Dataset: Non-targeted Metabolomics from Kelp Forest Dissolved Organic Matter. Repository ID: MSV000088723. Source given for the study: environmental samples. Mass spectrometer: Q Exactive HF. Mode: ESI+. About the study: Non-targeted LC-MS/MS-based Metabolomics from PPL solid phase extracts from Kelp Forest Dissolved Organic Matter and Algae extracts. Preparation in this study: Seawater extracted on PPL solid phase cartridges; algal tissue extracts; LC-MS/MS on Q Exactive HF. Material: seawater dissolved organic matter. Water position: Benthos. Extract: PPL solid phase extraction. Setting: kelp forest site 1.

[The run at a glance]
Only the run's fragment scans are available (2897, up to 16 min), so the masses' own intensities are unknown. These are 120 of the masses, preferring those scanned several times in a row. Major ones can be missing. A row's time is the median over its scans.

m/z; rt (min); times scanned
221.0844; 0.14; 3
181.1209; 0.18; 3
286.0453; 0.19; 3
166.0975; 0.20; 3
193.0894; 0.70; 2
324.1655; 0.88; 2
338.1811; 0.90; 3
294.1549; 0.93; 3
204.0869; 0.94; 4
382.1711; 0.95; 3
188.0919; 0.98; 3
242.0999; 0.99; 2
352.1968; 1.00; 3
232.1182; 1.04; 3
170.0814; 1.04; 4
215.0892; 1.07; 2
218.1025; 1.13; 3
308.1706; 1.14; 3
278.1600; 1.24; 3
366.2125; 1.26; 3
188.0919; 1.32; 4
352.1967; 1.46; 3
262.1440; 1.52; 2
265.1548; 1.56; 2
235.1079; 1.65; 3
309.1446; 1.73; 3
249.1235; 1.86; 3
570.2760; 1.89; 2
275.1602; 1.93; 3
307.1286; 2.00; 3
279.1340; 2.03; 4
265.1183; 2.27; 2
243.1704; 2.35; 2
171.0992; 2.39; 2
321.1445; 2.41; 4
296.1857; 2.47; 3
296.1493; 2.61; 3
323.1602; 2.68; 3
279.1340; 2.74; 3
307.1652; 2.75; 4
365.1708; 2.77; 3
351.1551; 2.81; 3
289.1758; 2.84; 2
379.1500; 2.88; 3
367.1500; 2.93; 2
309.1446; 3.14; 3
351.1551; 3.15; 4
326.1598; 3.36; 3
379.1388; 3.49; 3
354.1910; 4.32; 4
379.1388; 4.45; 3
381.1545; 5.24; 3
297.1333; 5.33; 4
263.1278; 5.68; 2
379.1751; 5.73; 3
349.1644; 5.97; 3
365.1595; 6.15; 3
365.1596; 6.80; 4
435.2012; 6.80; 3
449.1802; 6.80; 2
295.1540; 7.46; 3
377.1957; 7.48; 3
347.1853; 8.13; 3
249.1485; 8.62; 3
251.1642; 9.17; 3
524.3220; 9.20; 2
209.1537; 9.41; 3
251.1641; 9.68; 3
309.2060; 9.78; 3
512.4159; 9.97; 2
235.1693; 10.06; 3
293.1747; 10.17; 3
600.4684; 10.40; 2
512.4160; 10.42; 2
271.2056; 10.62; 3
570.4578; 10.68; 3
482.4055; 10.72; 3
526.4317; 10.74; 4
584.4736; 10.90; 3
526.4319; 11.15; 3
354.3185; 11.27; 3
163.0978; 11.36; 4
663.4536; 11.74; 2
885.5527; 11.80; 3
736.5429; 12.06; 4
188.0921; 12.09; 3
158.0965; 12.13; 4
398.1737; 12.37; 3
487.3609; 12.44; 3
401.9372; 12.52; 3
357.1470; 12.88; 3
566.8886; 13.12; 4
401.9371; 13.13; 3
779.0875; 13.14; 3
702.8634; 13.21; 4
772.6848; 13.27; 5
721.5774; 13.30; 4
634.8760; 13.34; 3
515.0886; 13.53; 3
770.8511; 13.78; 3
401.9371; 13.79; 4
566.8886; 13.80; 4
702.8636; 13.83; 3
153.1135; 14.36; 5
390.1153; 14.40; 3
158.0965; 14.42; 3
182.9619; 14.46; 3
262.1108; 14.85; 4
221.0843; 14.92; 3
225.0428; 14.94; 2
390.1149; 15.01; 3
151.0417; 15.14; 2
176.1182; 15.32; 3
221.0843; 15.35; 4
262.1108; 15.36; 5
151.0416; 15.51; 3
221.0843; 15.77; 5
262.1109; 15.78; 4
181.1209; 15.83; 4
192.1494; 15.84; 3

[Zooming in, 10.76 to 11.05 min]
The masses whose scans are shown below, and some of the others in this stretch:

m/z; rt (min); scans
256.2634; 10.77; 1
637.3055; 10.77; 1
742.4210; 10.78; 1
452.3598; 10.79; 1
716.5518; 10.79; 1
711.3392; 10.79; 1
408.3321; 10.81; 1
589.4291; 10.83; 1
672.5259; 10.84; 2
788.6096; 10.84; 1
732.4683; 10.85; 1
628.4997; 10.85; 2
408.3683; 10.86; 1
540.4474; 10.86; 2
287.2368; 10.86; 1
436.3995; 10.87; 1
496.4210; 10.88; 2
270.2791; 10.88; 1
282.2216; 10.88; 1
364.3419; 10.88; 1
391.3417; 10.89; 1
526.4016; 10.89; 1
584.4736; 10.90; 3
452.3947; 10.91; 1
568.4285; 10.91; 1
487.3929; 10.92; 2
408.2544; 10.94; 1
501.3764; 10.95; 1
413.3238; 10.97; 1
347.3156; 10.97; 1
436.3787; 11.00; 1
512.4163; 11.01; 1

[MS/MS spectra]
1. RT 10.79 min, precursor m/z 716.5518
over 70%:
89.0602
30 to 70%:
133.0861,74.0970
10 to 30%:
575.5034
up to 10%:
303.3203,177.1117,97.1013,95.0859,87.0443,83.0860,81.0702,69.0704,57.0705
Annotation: The ion is C36H78NO12+.
Fragment ions: 177.1117 C8H17O4+ | 133.0861 C6H13O3+ | 97.1013 C7H13+ | 95.0859 C7H11+ | 89.0602 C4H9O2+ | 87.0443 C4H7O2+ | 83.0860 C6H11+ | 81.0702 C6H9+ | 69.0704 C5H9+ | 57.0705 C4H9+

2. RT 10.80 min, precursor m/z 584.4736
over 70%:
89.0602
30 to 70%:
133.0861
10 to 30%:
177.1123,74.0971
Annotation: [M+NH4]+ of C30H62O9; a weak lead is CCCCCCCCCCCCCCOCCOCCOCCOCCOCCOCCOCCOCCO or something close to it. Likely class: Organooxygen compounds.
Fragment ions: 177.1123 C8H17O4+ | 133.0861 C6H13O3+ | 89.0602 C4H9O2+

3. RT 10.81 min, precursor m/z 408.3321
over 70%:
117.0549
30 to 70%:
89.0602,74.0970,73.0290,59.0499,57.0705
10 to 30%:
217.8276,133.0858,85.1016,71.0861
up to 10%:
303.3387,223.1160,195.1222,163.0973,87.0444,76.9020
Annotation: The ion is C21H46NO6+.
Fragment ions: 195.1222 C8H19O5+ | 163.0973 C7H15O4+ | 117.0549 C5H9O3+ | 87.0444 C4H7O2+ | 85.1016 C6H13+ | 73.0290 C3H5O2+ | 71.0861 C5H11+ | 59.0499 C3H7O+ | 57.0705 C4H9+

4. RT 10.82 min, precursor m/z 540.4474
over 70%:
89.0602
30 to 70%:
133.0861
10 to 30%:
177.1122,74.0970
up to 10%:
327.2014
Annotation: [M+NH4]+ of C28H58O8; a weak lead is CCCCCCCCCCCCCCOCCOCCOCCOCCOCCOCCOCCO or something close to it.
Fragment ions: 327.2014 C14H31O8+

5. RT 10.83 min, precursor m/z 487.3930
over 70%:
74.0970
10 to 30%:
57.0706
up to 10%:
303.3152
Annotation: Small ions: 74.0970 C4H12N+. Candidate ion formulas, none certain: C27H55N2O3S+ 0.23. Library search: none.

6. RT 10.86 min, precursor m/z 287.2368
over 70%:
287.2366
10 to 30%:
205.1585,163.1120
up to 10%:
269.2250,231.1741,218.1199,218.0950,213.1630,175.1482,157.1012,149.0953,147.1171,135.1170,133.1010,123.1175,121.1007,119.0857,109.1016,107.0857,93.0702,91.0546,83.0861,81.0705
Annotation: The ion is C20H31O+.
Fragment ions: 287.2366 C20H31O+ precursor | 231.1741 C16H23O+ | 205.1585 C14H21O+ | 175.1482 C13H19+ | 163.1120 C11H15O+ | 157.1012 C12H13+ | 147.1171 C11H15+ | 135.1170 C10H15+ | 133.1010 C10H13+ | 123.1175 C9H15+ | 121.1007 C9H13+ | 119.0857 C9H11+ | 109.1016 C8H13+ | 107.0857 C8H11+ | 93.0702 C7H9+ | 91.0546 C7H7+ | 83.0861 C6H11+ | 81.0705 C6H9+
Chance of each structure for C20H30O [M+H]+: C=CC1(C)CCC2=C(CC(=O)C3C(C)(C)CCCC23C)C1: 23% | C=CC(=C)CCC1C(C)=CC(=O)C2C(C)(C)CCCC12C: 5% | none of these: 72%

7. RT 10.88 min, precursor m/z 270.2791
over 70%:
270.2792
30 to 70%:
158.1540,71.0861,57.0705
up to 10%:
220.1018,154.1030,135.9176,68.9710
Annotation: Ion C17H36NO+, likely [M+H]+ of C17H35NO; structure open.
Fragment ions: 270.2792 C17H36NO+ precursor | 158.1540 C9H20NO+ | 71.0861 C5H11+ | 57.0705 C4H9+
Chance of each structure for C17H35NO [M+H]+: N,N-bis(2-ethylhexyl)formamide, CCCCC(CC)CN(C=O)CC(CC)CCCC: 28% | N,N-dioctylformamide, CCCCCCCCN(C=O)CCCCCCCC: 6% | N-octylnonanamide, CCCCCCCCNC(=O)CCCCCCCC: 4% | none of these: 62%

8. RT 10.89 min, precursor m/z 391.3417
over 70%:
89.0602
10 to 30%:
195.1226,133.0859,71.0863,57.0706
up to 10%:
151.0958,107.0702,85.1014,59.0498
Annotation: Likely 2-[2-[2-(2-tetradecoxyethoxy)ethoxy]ethoxy]ethanol, CCCCCCCCCCCCCCOCCOCCOCCOCCO or a close isomer (C22H46O5, [M+H]+).
Fragment ions: 195.1226 C8H19O5+ | 107.0702 C4H11O3+ | 85.1014 C6H13+ | 71.0863 C5H11+ | 59.0498 C3H7O+ | 57.0706 C4H9+

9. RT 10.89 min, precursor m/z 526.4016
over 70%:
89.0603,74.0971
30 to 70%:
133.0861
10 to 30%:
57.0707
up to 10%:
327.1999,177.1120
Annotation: Small ions: 133.0861 C6H13O3+, 89.0603 C4H9O2+, 74.0971 C4H12N+. Possible markers: 133.0861 (polyethylene glycol unit), 89.0603 (polyethylene glycol unit). Formula: undetermined. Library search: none.

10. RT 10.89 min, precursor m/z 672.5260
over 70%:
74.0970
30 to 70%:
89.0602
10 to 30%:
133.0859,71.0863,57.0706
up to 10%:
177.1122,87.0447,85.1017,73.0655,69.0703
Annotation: Best ion formula, uncertain: C34H74NO11+.
Fragment ions: 177.1122 C8H17O4+ | 133.0859 C6H13O3+ | 89.0602 C4H9O2+ | 87.0447 C4H7O2+ | 85.1017 C6H13+ | 73.0655 C4H9O+ | 71.0863 C5H11+ | 69.0703 C5H9+ | 57.0706 C4H9+

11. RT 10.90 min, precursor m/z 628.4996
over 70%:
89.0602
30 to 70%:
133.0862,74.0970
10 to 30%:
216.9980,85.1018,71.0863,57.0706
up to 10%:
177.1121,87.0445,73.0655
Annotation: Best ion formula, uncertain: C32H70NO10+. Likely class: Organooxygen compounds.
Fragment ions: 177.1121 C8H17O4+ | 133.0862 C6H13O3+ | 89.0602 C4H9O2+ | 87.0445 C4H7O2+ | 85.1018 C6H13+ | 73.0655 C4H9O+ | 71.0863 C5H11+ | 57.0706 C4H9+

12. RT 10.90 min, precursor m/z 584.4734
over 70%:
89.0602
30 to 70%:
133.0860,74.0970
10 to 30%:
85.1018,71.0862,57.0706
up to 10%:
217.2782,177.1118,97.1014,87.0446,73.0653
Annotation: The ion is C30H66NO9+. Likely class: Organooxygen compounds.
Fragment ions: 177.1118 C8H17O4+ | 133.0860 C6H13O3+ | 97.1014 C7H13+ | 89.0602 C4H9O2+ | 87.0446 C4H7O2+ | 85.1018 C6H13+ | 73.0653 C4H9O+ | 71.0862 C5H11+ | 57.0706 C4H9+

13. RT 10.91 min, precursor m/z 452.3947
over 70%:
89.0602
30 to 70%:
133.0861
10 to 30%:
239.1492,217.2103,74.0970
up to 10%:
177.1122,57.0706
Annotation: The ion is C24H54NO6+.
Fragment ions: 239.1492 C10H23O6+ | 57.0706 C4H9+

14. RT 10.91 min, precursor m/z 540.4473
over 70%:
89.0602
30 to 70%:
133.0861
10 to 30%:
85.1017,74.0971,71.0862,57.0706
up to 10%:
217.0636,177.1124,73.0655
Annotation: The ion is C28H62NO8+.
Fragment ions: 85.1017 C6H13+ | 73.0655 C4H9O+ | 71.0862 C5H11+ | 57.0706 C4H9+

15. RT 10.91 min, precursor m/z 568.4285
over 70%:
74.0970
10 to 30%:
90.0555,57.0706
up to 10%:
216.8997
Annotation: Small ions: 90.0555 C3H8NO2+, 74.0970 C4H12N+. Formula: undetermined. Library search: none.

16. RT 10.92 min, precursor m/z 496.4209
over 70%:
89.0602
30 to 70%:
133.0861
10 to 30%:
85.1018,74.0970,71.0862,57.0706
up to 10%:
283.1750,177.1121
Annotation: The ion is C26H58NO7+.
Fragment ions: 283.1750 C12H27O7+ | 85.1018 C6H13+ | 71.0862 C5H11+ | 57.0706 C4H9+

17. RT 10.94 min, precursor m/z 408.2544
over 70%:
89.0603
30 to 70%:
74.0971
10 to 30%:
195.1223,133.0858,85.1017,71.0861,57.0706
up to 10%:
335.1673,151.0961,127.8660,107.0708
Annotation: Small ions: 133.0858 C6H13O3+, 89.0603 C4H9O2+, 85.1017 C6H13+, 71.0861 C5H11+. Possible markers: 133.0858 (polyethylene glycol unit), 89.0603 (polyethylene glycol unit). Formula: undetermined. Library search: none.

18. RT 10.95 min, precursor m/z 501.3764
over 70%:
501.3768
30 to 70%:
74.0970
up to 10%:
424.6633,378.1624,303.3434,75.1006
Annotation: The ion is C26H54NaO7+. This ion alone may not settle the call.

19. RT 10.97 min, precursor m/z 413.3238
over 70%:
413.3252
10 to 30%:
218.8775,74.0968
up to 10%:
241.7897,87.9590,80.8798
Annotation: Comes out with scan 8, and the two masses fit one molecule, C22H46O5, as [M+H]+ there and [M+Na]+ here. The ion is then C22H46NaO5+.

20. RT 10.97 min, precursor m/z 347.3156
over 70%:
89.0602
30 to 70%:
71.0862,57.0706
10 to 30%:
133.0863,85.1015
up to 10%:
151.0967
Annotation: Likely 2-[2-(2-tetradecoxyethoxy)ethoxy]ethanol, CCCCCCCCCCCCCCOCCOCCOCCO or a close isomer (C20H42O4, [M+H]+).
Fragment ions: 151.0967 C6H15O4+ | 85.1015 C6H13+ | 71.0862 C5H11+ | 57.0706 C4H9+

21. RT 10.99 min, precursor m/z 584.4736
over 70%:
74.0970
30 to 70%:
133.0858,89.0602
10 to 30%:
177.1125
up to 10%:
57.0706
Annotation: Best ion formula, uncertain: C30H66NO9+. A better scan would help confirm this.
Fragment ions: 177.1125 C8H17O4+ | 133.0858 C6H13O3+ | 89.0602 C4H9O2+ | 57.0706 C4H9+

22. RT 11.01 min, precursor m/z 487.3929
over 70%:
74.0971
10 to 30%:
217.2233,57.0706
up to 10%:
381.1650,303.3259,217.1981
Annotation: Small ions: 74.0971 C4H12N+. Candidate ion formulas, none certain: C27H55N2O3S+ 0.13. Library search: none.

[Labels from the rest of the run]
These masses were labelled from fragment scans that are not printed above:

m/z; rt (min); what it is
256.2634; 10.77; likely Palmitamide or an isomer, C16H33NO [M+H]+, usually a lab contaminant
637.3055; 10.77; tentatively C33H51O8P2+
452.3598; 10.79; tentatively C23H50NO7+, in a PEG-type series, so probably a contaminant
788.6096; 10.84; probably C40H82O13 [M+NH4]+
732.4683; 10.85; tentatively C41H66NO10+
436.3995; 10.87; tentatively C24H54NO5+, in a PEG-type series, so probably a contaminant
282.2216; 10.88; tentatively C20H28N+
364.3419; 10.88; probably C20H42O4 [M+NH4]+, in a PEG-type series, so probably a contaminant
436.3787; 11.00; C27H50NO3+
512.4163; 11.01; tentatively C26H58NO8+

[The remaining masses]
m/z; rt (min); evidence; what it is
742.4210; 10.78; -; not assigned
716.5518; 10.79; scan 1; C36H78NO12+, in a PEG-type series, so probably a contaminant
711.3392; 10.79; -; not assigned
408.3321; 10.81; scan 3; C21H46NO6+, in a PEG-type series, so probably a contaminant
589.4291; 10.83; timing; probably [M+Na]+ of the molecule that gives 584.4736 (tentatively CCCCCCCCCCCCCCOCCOCCOCCOCCOCCOCCOCCOCCO or an isomer), usually a lab contaminant
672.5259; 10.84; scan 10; tentatively C34H74NO11+, in a PEG-type series, so probably a contaminant
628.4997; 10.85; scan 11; tentatively C32H70NO10+, in a PEG-type series, so probably a contaminant
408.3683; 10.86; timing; probably [M+NH4]+ of the molecule that gives 391.3417 (C22H46O5), usually a lab contaminant
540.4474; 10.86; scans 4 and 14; tentatively CCCCCCCCCCCCCCOCCOCCOCCOCCOCCOCCOCCO or an isomer, C28H58O8 [M+NH4]+, usually a lab contaminant
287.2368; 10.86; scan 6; C20H31O+
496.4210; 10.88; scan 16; C26H58NO7+, in a PEG-type series, so probably a contaminant
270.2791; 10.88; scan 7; probably C17H35NO [M+H]+
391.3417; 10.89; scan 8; likely 2-[2-[2-(2-tetradecoxyethoxy)ethoxy]ethoxy]ethanol or an isomer, C22H46O5 [M+H]+, usually a lab contaminant
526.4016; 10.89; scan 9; not assigned
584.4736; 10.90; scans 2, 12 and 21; tentatively CCCCCCCCCCCCCCOCCOCCOCCOCCOCCOCCOCCOCCO or an isomer, C30H62O9 [M+NH4]+, usually a lab contaminant
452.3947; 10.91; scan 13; C24H54NO6+, in a PEG-type series, so probably a contaminant
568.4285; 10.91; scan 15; not assigned
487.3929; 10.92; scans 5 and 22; not assigned
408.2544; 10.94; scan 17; not assigned
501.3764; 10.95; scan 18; probably C26H54NaO7+
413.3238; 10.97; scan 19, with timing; probably [M+Na]+ of the molecule that gives 391.3417 (C22H46O5), usually a lab contaminant
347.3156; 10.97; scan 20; likely 2-[2-(2-tetradecoxyethoxy)ethoxy]ethanol or an isomer, C20H42O4 [M+H]+, usually a lab contaminant

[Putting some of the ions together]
- At 10.89 min, 3 masses probably come from one molecule, likely 2-[2-[2-(2-tetradecoxyethoxy)ethoxy]ethoxy]ethanol or an isomer (C22H46O5), usually a lab contaminant: 391.3417 [M+H]+, 413.3238 [M+Na]+ and 408.3683 [M+NH4]+.
- At 10.90 min, 2 masses probably come from one molecule, tentatively CCCCCCCCCCCCCCOCCOCCOCCOCCOCCOCCOCCOCCO or an isomer (C30H62O9), usually a lab contaminant: 584.4736 [M+NH4]+ and 589.4291 [M+Na]+.